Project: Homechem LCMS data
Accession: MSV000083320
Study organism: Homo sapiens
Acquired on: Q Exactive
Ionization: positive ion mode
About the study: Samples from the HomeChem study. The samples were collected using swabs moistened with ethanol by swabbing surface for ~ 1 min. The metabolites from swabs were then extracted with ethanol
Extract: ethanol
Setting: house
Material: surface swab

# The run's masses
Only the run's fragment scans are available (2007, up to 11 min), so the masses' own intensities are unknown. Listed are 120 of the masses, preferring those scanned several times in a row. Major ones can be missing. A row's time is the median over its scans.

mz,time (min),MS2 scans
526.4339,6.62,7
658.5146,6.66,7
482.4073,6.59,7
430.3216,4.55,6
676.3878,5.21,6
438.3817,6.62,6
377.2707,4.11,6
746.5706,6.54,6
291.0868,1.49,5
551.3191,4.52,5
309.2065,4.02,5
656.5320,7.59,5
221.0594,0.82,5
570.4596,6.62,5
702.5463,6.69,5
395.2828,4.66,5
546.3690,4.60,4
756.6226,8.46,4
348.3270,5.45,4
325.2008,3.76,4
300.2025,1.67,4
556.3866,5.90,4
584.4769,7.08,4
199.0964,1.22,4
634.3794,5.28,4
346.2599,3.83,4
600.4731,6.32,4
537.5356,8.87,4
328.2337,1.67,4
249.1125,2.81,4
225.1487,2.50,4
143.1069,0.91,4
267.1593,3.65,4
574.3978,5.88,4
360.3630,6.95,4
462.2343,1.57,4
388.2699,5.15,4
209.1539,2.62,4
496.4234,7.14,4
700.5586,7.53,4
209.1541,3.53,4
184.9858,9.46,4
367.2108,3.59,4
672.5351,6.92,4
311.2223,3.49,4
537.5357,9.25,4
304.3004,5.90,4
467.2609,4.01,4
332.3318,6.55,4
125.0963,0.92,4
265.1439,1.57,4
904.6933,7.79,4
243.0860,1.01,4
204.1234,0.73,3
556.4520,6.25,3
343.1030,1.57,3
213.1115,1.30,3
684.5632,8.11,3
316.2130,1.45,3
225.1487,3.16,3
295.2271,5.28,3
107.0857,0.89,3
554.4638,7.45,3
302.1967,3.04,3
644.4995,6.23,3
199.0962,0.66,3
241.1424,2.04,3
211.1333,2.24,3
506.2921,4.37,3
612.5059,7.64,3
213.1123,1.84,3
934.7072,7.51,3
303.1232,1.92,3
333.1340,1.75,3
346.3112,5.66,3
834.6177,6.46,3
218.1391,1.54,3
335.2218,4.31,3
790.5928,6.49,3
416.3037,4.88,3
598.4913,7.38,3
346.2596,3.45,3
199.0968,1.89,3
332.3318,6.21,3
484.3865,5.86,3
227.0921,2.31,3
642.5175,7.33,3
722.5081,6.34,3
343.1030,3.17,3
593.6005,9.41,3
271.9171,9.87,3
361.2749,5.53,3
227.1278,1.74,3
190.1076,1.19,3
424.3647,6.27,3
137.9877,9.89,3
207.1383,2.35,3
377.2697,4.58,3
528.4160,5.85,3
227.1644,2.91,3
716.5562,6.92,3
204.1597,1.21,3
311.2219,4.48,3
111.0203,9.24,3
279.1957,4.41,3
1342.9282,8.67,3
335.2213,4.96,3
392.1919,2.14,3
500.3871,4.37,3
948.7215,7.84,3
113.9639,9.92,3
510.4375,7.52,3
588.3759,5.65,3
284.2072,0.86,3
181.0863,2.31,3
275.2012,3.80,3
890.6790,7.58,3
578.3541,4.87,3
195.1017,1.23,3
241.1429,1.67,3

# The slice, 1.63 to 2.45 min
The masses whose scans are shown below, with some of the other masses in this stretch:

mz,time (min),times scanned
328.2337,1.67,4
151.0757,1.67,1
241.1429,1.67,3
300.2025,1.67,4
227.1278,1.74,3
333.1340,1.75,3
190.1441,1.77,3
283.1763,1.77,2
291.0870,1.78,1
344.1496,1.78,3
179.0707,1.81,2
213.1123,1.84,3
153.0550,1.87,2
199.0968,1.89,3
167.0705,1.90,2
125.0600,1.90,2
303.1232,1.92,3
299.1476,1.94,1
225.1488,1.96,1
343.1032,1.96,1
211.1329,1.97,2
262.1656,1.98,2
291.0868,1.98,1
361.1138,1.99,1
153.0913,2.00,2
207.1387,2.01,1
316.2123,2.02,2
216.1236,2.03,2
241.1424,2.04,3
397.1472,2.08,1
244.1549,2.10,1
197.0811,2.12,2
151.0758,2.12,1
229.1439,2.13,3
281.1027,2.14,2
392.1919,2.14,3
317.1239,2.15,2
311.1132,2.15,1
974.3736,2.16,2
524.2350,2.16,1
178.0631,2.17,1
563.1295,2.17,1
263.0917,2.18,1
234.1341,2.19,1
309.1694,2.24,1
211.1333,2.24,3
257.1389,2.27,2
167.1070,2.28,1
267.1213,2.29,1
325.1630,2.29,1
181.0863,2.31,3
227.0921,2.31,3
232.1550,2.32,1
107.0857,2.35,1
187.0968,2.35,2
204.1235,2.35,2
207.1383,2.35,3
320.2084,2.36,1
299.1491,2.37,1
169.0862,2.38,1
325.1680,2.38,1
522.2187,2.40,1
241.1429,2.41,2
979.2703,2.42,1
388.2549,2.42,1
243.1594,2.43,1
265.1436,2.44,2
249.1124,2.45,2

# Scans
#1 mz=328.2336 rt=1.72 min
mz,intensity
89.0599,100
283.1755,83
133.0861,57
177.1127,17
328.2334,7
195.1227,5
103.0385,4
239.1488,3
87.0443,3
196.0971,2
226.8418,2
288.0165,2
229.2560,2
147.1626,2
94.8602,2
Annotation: [M+NH4]+ of C14H30O7; best candidate, uncertain: CCOCCOCCOCCOCCOCCOCCO. Likely class: Organooxygen compounds.
Peaks: 89.0599: C4H9O2+; 103.0385: C4H7O3+; 133.0861: C6H13O3+; 177.1127: C8H17O4+; 195.1227: C8H19O5+; 283.1755: C12H27O7+ (C2H7N lost); 328.2334: precursor
Ranked candidates for C14H30O7 [M+NH4]+: CCOCCOCCOCCOCCOCCOCCO: 63%; not listed: 37%

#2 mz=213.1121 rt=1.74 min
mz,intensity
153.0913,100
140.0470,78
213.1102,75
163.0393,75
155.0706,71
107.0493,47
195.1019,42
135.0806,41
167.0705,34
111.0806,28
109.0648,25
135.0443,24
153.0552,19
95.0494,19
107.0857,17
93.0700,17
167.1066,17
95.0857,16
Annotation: Neutral losses: H2O to 195.1019, CH2O2 to 167.1066, C2H6O to 167.0705, C2H4O2 to 153.0913. By mass alone: 155.0706 C8H11O3+, 153.0552 C8H9O3+, 135.0806 C9H11O+, 111.0806 C7H11O+, 109.0648 C7H9O+, 107.0857 C8H11+, 107.0493 C7H7O+, 95.0857 C7H11+, 95.0494 C6H7O+, 93.0700 C7H9+.

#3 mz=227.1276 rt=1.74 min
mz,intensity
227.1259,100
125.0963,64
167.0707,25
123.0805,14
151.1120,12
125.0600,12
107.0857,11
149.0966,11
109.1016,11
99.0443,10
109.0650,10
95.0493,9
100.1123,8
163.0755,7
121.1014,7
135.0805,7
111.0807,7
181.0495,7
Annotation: By mass alone: 167.0707 C9H11O3+, 151.1120 C10H15O+, 149.0966 C10H13O+, 135.0805 C9H11O+, 125.0963 C8H13O+, 125.0600 C7H9O2+, 123.0805 C8H11O+, 121.1014 C9H13+, 111.0807 C7H11O+, 109.1016 C8H13+, 109.0650 C7H9O+, 107.0857 C8H11+, 99.0443 C5H7O2+, 95.0493 C6H7O+.

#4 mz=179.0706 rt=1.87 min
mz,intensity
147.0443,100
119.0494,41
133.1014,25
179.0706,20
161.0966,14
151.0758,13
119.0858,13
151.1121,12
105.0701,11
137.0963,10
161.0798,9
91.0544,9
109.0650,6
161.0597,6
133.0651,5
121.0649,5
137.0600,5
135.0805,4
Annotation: [M+H]+ of C10H10O3; a weak lead is Methyl 4-hydroxycinnamate, COC(=O)C=Cc1ccc(O)cc1 or something close to it.
Peaks: 91.0544: C7H7+ (C3H4O3 lost); 105.0701: C8H9+ (C2H2O3 lost); 109.0650: C7H9O+ (C3H2O2 lost); 119.0494: C8H7O+ (C2H4O2 lost); 121.0649: C8H9O+ (C2H2O2 lost); 133.0651: C9H9O+ (CH2O2 lost); 135.0805: C9H11O+ (CO2 lost); 137.0600: C8H9O2+ (C2H2O lost); 147.0443: C9H7O2+ (CH4O lost); 151.0758: C9H11O2+ (CO lost); 161.0597: C10H9O2+ (H2O lost); 179.0706: precursor
Ranked candidates for C10H10O3 [M+H]+: Methyl 4-hydroxycinnamate, COC(=O)C=Cc1ccc(O)cc1: 34%; Coniferyl aldehyde, COc1cc(C=CC=O)ccc1O: 7%; not listed: 59%

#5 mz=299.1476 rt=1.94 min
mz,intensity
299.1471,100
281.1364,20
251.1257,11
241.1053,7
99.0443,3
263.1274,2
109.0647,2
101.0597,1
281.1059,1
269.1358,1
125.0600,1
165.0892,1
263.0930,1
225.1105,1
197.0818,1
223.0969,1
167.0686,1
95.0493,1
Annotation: Likely formula C13H24O6 ([M+Na]+, ion C13H24NaO6+).
Peaks: 95.0493: C6H7O+; 99.0443: C5H7O2+; 101.0597: C5H9O2+; 109.0647: C7H9O+; 125.0600: C7H9O2+; 165.0892: C8H14NaO2+; 167.0686: C7H12NaO3+; 197.0818: C10H13O4+; 225.1105: C10H18NaO4+ (C3H6O2 lost); 241.1053: C10H18NaO5+ (C3H6O lost); 251.1257: C12H20NaO4+ (CH4O2 lost); 269.1358: C12H22NaO5+ (CH2O lost); 281.1364: C13H22NaO5+ (H2O lost); 299.1471: precursor

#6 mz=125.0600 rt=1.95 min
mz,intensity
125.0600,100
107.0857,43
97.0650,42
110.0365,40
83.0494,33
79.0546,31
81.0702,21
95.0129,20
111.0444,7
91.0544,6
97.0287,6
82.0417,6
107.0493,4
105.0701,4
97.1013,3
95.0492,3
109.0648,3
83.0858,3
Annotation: Likely formula C7H8O2 ([M+H]+, ion C7H9O2+).
Peaks: 79.0546: C6H7+ (CH2O2 lost); 81.0702: C6H9+ (CO2 lost); 83.0494: C5H7O+ (C2H2O lost); 95.0129: C5H3O2+ (C2H6 lost); 95.0492: C6H7O+ (CH2O lost); 97.0287: C5H5O2+ (C2H4 lost); 97.0650: C6H9O+ (CO lost); 107.0493: C7H7O+ (H2O lost); 110.0365: C6H6O2+•; 111.0444: C6H7O2+ (CH2 lost); 125.0600: precursor
Ranked candidates for C7H8O2 [M+H]+: Guaiacol, COc1ccccc1O: 12%; 3-methoxyphenol, COc1cccc(O)c1: 6%; 4-Methoxyphenol, COc1ccc(O)cc1: 6%; Methylhydroquinone, Cc1cc(O)ccc1O: 5%; not listed: 71%

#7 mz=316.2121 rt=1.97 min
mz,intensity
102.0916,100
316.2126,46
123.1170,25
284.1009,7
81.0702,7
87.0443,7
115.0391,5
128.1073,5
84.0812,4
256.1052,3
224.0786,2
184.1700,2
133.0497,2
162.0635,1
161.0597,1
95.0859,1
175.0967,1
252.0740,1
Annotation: Likely formula C16H29NO5 ([M+H]+, ion C16H30NO5+).
Peaks: 81.0702: C6H9+; 84.0812: C5H10N+; 87.0443: C4H7O2+; 102.0916: C5H12NO+; 115.0391: C5H7O3+; 123.1170: C9H15+; 128.1073: C7H14NO+; 316.2126: precursor
Ranked candidates for C16H29NO5 [M+H]+: COC(=O)CCC(=O)OCCN1C(C)(C)CC(O)CC1(C)C: 11%; CC1(C)CC(OC(=O)CCCC(=O)O)CC(C)(C)N1CCO (in silico): 3%; COC(=O)CCC(=O)OC1CC(C)(C)N(CCO)C(C)(C)C1 (in silico): 3%; not listed: 83%

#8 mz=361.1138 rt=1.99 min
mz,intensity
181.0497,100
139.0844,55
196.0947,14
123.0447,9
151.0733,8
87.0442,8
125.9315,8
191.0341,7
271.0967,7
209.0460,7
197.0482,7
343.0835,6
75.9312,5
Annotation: Likely formula C15H20O10 ([M+H]+, ion C15H21O10+).
Peaks: 87.0442: C4H7O2+; 123.0447: C7H7O2+; 181.0497: C9H9O4+; 191.0341: C10H7O4+

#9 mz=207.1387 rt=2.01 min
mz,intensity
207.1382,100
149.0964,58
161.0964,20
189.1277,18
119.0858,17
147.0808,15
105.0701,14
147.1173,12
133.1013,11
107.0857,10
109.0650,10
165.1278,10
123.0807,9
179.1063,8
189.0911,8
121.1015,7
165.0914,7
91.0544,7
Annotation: Composition C13H19O2+; not identified further.
Peaks: 91.0544: C7H7+; 105.0701: C8H9+; 107.0857: C8H11+; 109.0650: C7H9O+ (C6H10O lost); 119.0858: C9H11+ (C4H8O2 lost); 121.1015: C9H13+ (C4H6O2 lost); 123.0807: C8H11O+ (C5H8O lost); 133.1013: C10H13+ (C3H6O2 lost); 147.0808: C10H11O+ (C3H8O lost); 147.1173: C11H15+ (C2H4O2 lost); 149.0964: C10H13O+ (C3H6O lost); 161.0964: C11H13O+ (C2H6O lost); 165.0914: C10H13O2+ (C3H6 lost); 165.1278: C11H17O+ (C2H2O lost); 179.1063: C11H15O2+ (C2H4 lost); 189.1277: C13H17O+ (H2O lost); 207.1382: precursor

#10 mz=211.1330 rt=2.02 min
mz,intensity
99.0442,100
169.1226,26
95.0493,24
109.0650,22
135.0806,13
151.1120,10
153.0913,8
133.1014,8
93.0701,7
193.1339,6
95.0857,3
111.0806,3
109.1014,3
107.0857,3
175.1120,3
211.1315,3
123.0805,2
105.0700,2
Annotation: Composition C12H19O3+; not identified further.
Peaks: 93.0701: C7H9+; 95.0493: C6H7O+; 99.0442: C5H7O2+; 109.0650: C7H9O+; 133.1014: C10H13+ (C2H6O3 lost); 135.0806: C9H11O+ (C3H8O2 lost); 151.1120: C10H15O+ (C2H4O2 lost); 153.0913: C9H13O2+ (C3H6O lost); 169.1226: C10H17O2+ (C2H2O lost); 211.1315: precursor

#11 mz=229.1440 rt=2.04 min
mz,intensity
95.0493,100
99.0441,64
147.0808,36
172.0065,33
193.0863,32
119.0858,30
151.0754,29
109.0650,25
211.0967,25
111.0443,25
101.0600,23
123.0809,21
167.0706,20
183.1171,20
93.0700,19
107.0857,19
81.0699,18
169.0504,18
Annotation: Likely formula C12H20O4 ([M+H]+, ion C12H21O4+).
Peaks: 81.0699: C6H9+; 93.0700: C7H9+; 95.0493: C6H7O+; 99.0441: C5H7O2+; 101.0600: C5H9O2+; 107.0857: C8H11+; 109.0650: C7H9O+; 111.0443: C6H7O2+; 119.0858: C9H11+; 123.0809: C8H11O+; 147.0808: C10H11O+; 151.0754: C9H11O2+; 167.0706: C9H11O3+

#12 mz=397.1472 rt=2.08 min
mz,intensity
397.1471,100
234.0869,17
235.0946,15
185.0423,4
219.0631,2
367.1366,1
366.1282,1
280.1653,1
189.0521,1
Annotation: [M+Na]+ of C17H26O9; a weak lead is Dihydrosyringin, COc1cc(CCCO)cc(OC)c1OC1OC(CO)C(O)C(O)C1O or something close to it.
Peaks: 185.0423: C6H10NaO5+; 219.0631: C10H12NaO4+; 234.0869: C11H15NaO4+•; 235.0946: C11H16NaO4+; 367.1366: C16H24NaO8+ (CH2O lost); 397.1471: precursor

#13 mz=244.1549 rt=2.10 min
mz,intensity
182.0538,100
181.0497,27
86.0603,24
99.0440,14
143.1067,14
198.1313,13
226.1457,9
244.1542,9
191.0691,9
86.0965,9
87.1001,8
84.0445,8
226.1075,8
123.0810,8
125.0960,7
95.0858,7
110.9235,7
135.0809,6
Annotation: Best ion formula, uncertain: C12H22NO4+. This ion alone may not settle the call. Some main peaks are unassigned, so the spectrum may be mixed.

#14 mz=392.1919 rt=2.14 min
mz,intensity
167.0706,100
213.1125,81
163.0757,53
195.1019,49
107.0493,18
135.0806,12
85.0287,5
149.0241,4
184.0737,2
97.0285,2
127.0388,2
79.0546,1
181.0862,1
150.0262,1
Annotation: Elutes with scan 12, and the two masses fit one molecule, C17H26O9, as [M+Na]+ there and [M+NH4]+ here. [M+NH4]+ of C17H26O9; a weak lead is Dihydrosyringin, COc1cc(CCCO)cc(OC)c1OC1OC(CO)C(O)C(O)C1O or something close to it. Likely class: Organooxygen compounds.
Peaks: 85.0287: C4H5O2+; 107.0493: C7H7O+; 135.0806: C9H11O+; 163.0757: C10H11O2+; 167.0706: C9H11O3+; 195.1019: C11H15O3+; 213.1125: C11H17O4+

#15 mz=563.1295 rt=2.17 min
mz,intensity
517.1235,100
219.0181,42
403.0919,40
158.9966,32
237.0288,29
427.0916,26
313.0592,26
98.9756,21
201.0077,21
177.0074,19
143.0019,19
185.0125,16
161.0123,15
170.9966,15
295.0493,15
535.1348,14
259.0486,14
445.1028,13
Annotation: Neutral losses: CO to 535.1348, CH2O2 to 517.1235.

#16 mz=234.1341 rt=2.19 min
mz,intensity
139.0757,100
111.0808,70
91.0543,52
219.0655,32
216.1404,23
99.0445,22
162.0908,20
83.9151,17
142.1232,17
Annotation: Best ion formula, uncertain: C10H20NO5+.
Peaks: 91.0543: C7H7+; 99.0445: C5H7O2+; 111.0808: C7H11O+; 139.0757: C8H11O2+; 162.0908: C10H12NO+

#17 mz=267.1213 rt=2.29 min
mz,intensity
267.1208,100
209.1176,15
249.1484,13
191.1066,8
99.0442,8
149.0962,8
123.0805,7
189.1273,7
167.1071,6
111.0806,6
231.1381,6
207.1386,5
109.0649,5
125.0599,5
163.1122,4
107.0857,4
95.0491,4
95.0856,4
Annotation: Likely formula C12H20O5 ([M+Na]+, ion C12H20NaO5+).
Peaks: 95.0491: C6H7O+; 95.0856: C7H11+; 99.0442: C5H7O2+; 107.0857: C8H11+; 109.0649: C7H9O+; 111.0806: C7H11O+; 123.0805: C8H11O+; 125.0599: C7H9O2+; 149.0962: C10H13O+; 163.1122: C11H15O+; 167.1071: C10H15O2+; 191.1066: C12H15O2+; 209.1176: C12H17O3+; 267.1208: precursor

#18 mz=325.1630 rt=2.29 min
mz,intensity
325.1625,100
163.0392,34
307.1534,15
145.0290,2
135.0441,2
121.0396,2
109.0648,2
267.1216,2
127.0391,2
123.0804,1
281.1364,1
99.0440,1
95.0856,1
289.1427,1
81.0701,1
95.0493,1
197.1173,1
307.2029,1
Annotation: Best ion formula, uncertain: C15H26NaO6+. A better scan would help confirm this.
Peaks: 109.0648: C7H9O+; 123.0804: C8H11O+; 127.0391: C6H7O3+; 135.0441: C8H7O2+; 145.0290: C9H5O2+; 163.0392: C9H7O3+; 267.1216: C12H20NaO5+ (C3H6O lost); 281.1364: C13H22NaO5+ (C2H4O lost); 325.1625: precursor

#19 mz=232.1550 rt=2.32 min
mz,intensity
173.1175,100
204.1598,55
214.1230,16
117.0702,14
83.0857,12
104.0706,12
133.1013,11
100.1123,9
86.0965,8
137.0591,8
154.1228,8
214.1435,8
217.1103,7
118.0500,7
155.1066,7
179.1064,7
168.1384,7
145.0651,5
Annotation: Composition C11H22NO4+; not identified further.
Peaks: 83.0857: C6H11+; 86.0965: C5H12N+; 100.1123: C6H14N+; 104.0706: C4H10NO2+; 117.0702: C9H9+; 118.0500: C4H8NO3+; 133.1013: C10H13+; 137.0591: C8H9O2+; 154.1228: C9H16NO+ (C2H6O3 lost); 155.1066: C9H15O2+ (C2H7NO2 lost); 168.1384: C10H18NO+ (CH2O2 + H2O lost); 173.1175: C9H17O3+ (C2H5NO lost); 179.1064: C11H15O2+ (2 H2O + NH3 lost); 204.1598: C10H22NO3+ (CO lost); 214.1435: C11H20NO3+ (H2O lost)

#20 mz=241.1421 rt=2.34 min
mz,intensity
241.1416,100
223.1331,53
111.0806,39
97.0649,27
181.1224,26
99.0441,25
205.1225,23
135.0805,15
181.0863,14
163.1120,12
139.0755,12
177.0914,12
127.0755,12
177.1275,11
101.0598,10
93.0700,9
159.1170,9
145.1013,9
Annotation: Best ion formula, uncertain: C11H22NaO4+. This ion alone may not settle the call.
Peaks: 93.0700: C7H9+; 97.0649: C6H9O+; 99.0441: C5H7O2+; 101.0598: C5H9O2+; 111.0806: C7H11O+; 127.0755: C7H11O2+; 135.0805: C9H11O+; 139.0755: C8H11O2+; 145.1013: C11H13+; 163.1120: C11H15O+; 181.1224: C11H17O2+; 241.1416: precursor

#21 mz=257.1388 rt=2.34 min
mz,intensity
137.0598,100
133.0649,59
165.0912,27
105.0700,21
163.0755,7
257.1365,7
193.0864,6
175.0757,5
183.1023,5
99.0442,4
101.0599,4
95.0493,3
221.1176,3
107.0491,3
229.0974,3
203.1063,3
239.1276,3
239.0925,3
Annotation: Likely formula C13H20O5 ([M+H]+, ion C13H21O5+).
Peaks: 99.0442: C5H7O2+; 101.0599: C5H9O2+; 105.0700: C8H9+; 133.0649: C9H9O+; 137.0598: C8H9O2+; 163.0755: C10H11O2+; 165.0912: C10H13O2+ (C3H8O3 lost); 175.0757: C11H11O2+; 183.1023: C10H15O3+ (C3H6O2 lost); 193.0864: C11H13O3+; 257.1365: precursor
Ranked candidates for C13H20O5 [M+H]+: 2-[4-(3-Hydroxypropyl)-2-methoxyphenoxy]-1,3-propanediol, COc1cc(CCCO)ccc1OC(CO)CO: 18%; not listed: 82%

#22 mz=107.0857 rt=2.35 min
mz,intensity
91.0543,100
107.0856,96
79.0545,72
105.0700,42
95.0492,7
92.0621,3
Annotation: Composition C8H11+; not identified further.
Peaks: 79.0545: C6H7+ (C2H4 lost); 91.0543: C7H7+ (CH4 lost); 107.0856: precursor

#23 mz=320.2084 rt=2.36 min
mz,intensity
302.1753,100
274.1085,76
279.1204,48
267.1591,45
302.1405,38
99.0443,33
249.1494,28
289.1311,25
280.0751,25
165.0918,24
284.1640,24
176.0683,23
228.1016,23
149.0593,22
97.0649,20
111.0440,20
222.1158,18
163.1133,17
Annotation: By mass alone: 111.0440 C6H7O2+, 99.0443 C5H7O2+, 97.0649 C6H9O+.

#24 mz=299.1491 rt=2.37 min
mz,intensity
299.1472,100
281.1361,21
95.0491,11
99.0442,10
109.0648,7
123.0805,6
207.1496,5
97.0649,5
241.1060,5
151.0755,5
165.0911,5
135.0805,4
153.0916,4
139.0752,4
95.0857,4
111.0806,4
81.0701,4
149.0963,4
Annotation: Best ion formula, uncertain: C13H24NaO6+.
Peaks: 81.0701: C6H9+; 95.0491: C6H7O+; 95.0857: C7H11+; 97.0649: C6H9O+; 99.0442: C5H7O2+; 109.0648: C7H9O+; 111.0806: C7H11O+; 123.0805: C8H11O+; 135.0805: C9H11O+; 139.0752: C8H11O2+; 149.0963: C10H13O+; 151.0755: C9H11O2+; 153.0916: C9H13O2+; 165.0911: C10H13O2+; 241.1060: C10H18NaO5+ (C3H6O lost); 281.1361: C13H22NaO5+ (H2O lost); 299.1472: precursor

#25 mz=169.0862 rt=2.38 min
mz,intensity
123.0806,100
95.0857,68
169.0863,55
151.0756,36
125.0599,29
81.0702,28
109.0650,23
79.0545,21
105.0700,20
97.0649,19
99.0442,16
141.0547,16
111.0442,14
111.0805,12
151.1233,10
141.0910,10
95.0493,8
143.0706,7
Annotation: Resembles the [M+H]+ spectrum of Terrein (CCCC1CC(=O)C(=O)C1=O, m/z 155.0703); the precursor differs by +CH2. Formula C9H12O3, [M+H]+. The formula is firmer than the structure.
Peaks: 79.0545: C6H7+ (C3H6O3 lost); 81.0702: C6H9+ (C3H4O3 lost); 95.0493: C6H7O+ (C3H6O2 lost); 95.0857: C7H11+ (C2H2O3 lost); 97.0649: C6H9O+ (C3H4O2 lost); 99.0442: C5H7O2+ (C4H6O lost); 105.0700: C8H9+ (CH2O2 + H2O lost); 109.0650: C7H9O+ (C2H4O2 lost); 111.0442: C6H7O2+ (C3H6O lost); 111.0805: C7H11O+ (C2H2O2 lost); 123.0806: C8H11O+ (CH2O2 lost); 125.0599: C7H9O2+ (C2H4O lost); 141.0910: C8H13O2+ (CO lost); 151.0756: C9H11O2+ (H2O lost); 169.0863: precursor

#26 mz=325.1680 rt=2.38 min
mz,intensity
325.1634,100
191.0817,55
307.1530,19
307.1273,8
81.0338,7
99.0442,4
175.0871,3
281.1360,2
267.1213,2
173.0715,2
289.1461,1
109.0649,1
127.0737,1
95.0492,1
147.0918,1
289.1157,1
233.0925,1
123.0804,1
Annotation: By mass alone: 99.0442 C5H7O2+, 81.0338 C5H5O+.

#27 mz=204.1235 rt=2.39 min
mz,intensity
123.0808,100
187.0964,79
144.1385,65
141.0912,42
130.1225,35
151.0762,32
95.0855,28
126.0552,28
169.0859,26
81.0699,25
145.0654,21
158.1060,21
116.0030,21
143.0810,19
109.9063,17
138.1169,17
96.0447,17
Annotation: Composition C9H18NO4+; not identified further.
Peaks: 81.0699: C6H9+; 95.0855: C7H11+; 123.0808: C8H11O+; 141.0912: C8H13O2+ (CH5NO2 lost); 151.0762: C9H11O2+ (2 H2O + NH3 lost); 169.0859: C9H13O3+ (H2O + NH3 lost); 187.0964: C9H15O4+ (NH3 lost)

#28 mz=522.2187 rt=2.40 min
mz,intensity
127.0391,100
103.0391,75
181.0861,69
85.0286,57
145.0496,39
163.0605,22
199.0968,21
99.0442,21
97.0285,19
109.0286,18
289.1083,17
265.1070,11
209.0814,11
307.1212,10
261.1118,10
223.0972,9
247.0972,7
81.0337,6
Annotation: Likely formula C22H32O13 ([M+NH4]+, ion C22H36NO13+).
Peaks: 81.0337: C5H5O+; 85.0286: C4H5O2+; 97.0285: C5H5O2+; 99.0442: C5H7O2+; 103.0391: C4H7O3+; 109.0286: C6H5O2+; 127.0391: C6H7O3+; 145.0496: C6H9O4+; 163.0605: C6H11O5+; 181.0861: C10H13O3+; 199.0968: C10H15O4+; 209.0814: C11H13O4+; 223.0972: C12H15O4+; 247.0972: C14H15O4+; 261.1118: C15H17O4+; 265.1070: C14H17O5+

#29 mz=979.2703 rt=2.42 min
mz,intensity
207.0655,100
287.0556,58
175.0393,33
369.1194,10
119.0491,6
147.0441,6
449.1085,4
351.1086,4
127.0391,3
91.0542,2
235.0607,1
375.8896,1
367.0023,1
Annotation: [M+H]+ of C44H50O25; a weak lead is COc1cc(C=CC(=O)OC2C(OC3C(Oc4c(-c5ccc(O)cc5)oc5cc(OC6OC(CO)C(O)C(O)C6O)cc(O)c5c4=O)OC(CO)C(O)C3O)OC(CO)C(O)C2O)cc(OC)c1O or something close to it. Likely class: Flavonoids.
Peaks: 119.0491: C8H7O+; 147.0441: C9H7O2+; 175.0393: C10H7O3+; 207.0655: C11H11O4+; 287.0556: C15H11O6+; 351.1086: C17H19O8+; 369.1194: C17H21O9+; 449.1085: C21H21O11+
Ranked candidates for C44H50O25 [M+H]+: COc1cc(C=CC(=O)OC2C(OC3C(Oc4c(-c5ccc(O)cc5)oc5cc(OC6OC(CO)C(O)C(O)C6O)cc(O)c5c4=O)OC(CO)C(O)C3O)OC(CO)C(O)C2O)cc(OC)c1O: 10%; COc1cc(C=CC(=O)OC2C(Oc3c(-c4ccc(O)cc4)oc4cc(OC5OC(CO)C(O)C(O)C5OC5OC(CO)C(O)C(O)C5O)cc(O)c4c3=O)OC(CO)C(O)C2O)cc(OC)c1O: 10%; COc1cc(C=CC(=O)OCC2OC(OC3C(Oc4c(-c5ccc(O)cc5)oc5cc(OC6OC(CO)C(O)C(O)C6O)cc(O)c5c4=O)OC(CO)C(O)C3O)C(O)C(O)C2O)cc(OC)c1O: 4%; not listed: 76%

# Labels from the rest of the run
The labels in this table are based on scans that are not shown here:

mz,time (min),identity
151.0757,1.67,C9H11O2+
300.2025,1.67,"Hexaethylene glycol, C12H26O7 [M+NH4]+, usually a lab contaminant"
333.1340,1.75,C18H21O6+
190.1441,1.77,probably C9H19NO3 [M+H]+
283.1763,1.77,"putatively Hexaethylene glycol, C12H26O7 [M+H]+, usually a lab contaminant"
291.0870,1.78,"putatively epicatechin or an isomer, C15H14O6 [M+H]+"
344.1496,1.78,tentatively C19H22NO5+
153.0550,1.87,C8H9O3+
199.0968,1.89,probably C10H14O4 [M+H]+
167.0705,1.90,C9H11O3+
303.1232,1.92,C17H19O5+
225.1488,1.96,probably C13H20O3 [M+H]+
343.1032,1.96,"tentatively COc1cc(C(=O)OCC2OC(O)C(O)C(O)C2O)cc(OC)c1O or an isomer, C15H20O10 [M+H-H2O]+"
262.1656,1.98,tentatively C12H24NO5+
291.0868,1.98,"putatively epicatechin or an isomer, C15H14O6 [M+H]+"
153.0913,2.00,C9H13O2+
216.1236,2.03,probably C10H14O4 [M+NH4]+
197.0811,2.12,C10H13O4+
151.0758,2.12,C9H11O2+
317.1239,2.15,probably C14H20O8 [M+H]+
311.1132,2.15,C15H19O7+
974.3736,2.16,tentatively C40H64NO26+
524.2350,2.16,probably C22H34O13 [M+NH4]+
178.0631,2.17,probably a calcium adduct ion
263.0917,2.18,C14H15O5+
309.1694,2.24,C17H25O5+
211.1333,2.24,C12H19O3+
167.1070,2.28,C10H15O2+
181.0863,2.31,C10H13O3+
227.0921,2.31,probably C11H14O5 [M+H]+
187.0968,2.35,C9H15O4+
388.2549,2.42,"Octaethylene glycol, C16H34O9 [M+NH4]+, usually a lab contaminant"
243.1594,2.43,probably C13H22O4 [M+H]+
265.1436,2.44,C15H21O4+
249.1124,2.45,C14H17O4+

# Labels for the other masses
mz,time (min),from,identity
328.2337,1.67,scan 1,"tentatively CCOCCOCCOCCOCCOCCOCCO, C14H30O7 [M+NH4]+, usually a lab contaminant"
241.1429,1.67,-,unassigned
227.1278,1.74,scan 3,unassigned
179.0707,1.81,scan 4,"tentatively Methyl 4-hydroxycinnamate or an isomer, C10H10O3 [M+H]+"
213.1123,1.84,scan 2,unassigned
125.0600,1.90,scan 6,probably C7H8O2 [M+H]+
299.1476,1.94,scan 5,probably C13H24O6 [M+Na]+
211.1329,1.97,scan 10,C12H19O3+
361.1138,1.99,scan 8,probably C15H20O10 [M+H]+
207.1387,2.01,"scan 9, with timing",probably [M+H-H2O]+ of the molecule that gives 225.1488 (C13H20O3)
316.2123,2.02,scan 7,probably C16H29NO5 [M+H]+
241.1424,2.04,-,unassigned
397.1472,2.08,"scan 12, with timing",probably [M+Na]+ of the molecule that gives 392.1919 (tentatively Dihydrosyringin or an isomer)
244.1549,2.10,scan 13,tentatively C12H22NO4+ (the spectrum may be mixed)
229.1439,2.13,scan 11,probably C12H20O4 [M+H]+
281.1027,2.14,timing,probably [M+H-2H2O]+ of the molecule that gives 317.1239 (C14H20O8)
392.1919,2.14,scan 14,"tentatively Dihydrosyringin or an isomer, C17H26O9 [M+NH4]+"
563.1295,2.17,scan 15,unassigned
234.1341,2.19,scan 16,tentatively C10H20NO5+
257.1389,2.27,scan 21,probably C13H20O5 [M+H]+
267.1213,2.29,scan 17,probably C12H20O5 [M+Na]+
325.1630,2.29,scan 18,tentatively C15H26NaO6+
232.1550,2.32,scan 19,C11H22NO4+
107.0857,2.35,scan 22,C8H11+
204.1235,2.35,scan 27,C9H18NO4+
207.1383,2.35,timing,probably [M+H-2H2O]+ of the molecule that gives 243.1594 (C13H22O4)
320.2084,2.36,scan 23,unassigned
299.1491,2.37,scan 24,tentatively C13H24NaO6+
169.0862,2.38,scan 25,probably C9H12O3 [M+H]+
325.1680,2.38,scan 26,unassigned
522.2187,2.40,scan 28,probably C22H32O13 [M+NH4]+
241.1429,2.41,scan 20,tentatively C11H22NaO4+
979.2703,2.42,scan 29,"tentatively COc1cc(C=CC(=O)OC2C(OC3C(Oc4c(-c5ccc(O)cc5)oc5cc(OC6OC(CO)C(O)C(O)C6O)cc(O)c5c4=O)OC(CO)C(O)C3O)OC(CO)C(O)C2O)cc(OC)c1O or an isomer, C44H50O25 [M+H]+"

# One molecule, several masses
- At 1.96 min, 2 masses probably come from one molecule, C13H20O3: 225.1488 [M+H]+ and 207.1387 [M+H-H2O]+.
- At 2.14 min, 2 masses probably come from one molecule, tentatively Dihydrosyringin or an isomer (C17H26O9): 392.1919 [M+NH4]+ and 397.1472 [M+Na]+.
- At 2.15 min, 2 masses probably come from one molecule, C14H20O8: 317.1239 [M+H]+ and 281.1027 [M+H-2H2O]+.
- At 2.43 min, 2 masses probably come from one molecule, C13H22O4: 243.1594 [M+H]+ and 207.1383 [M+H-2H2O]+.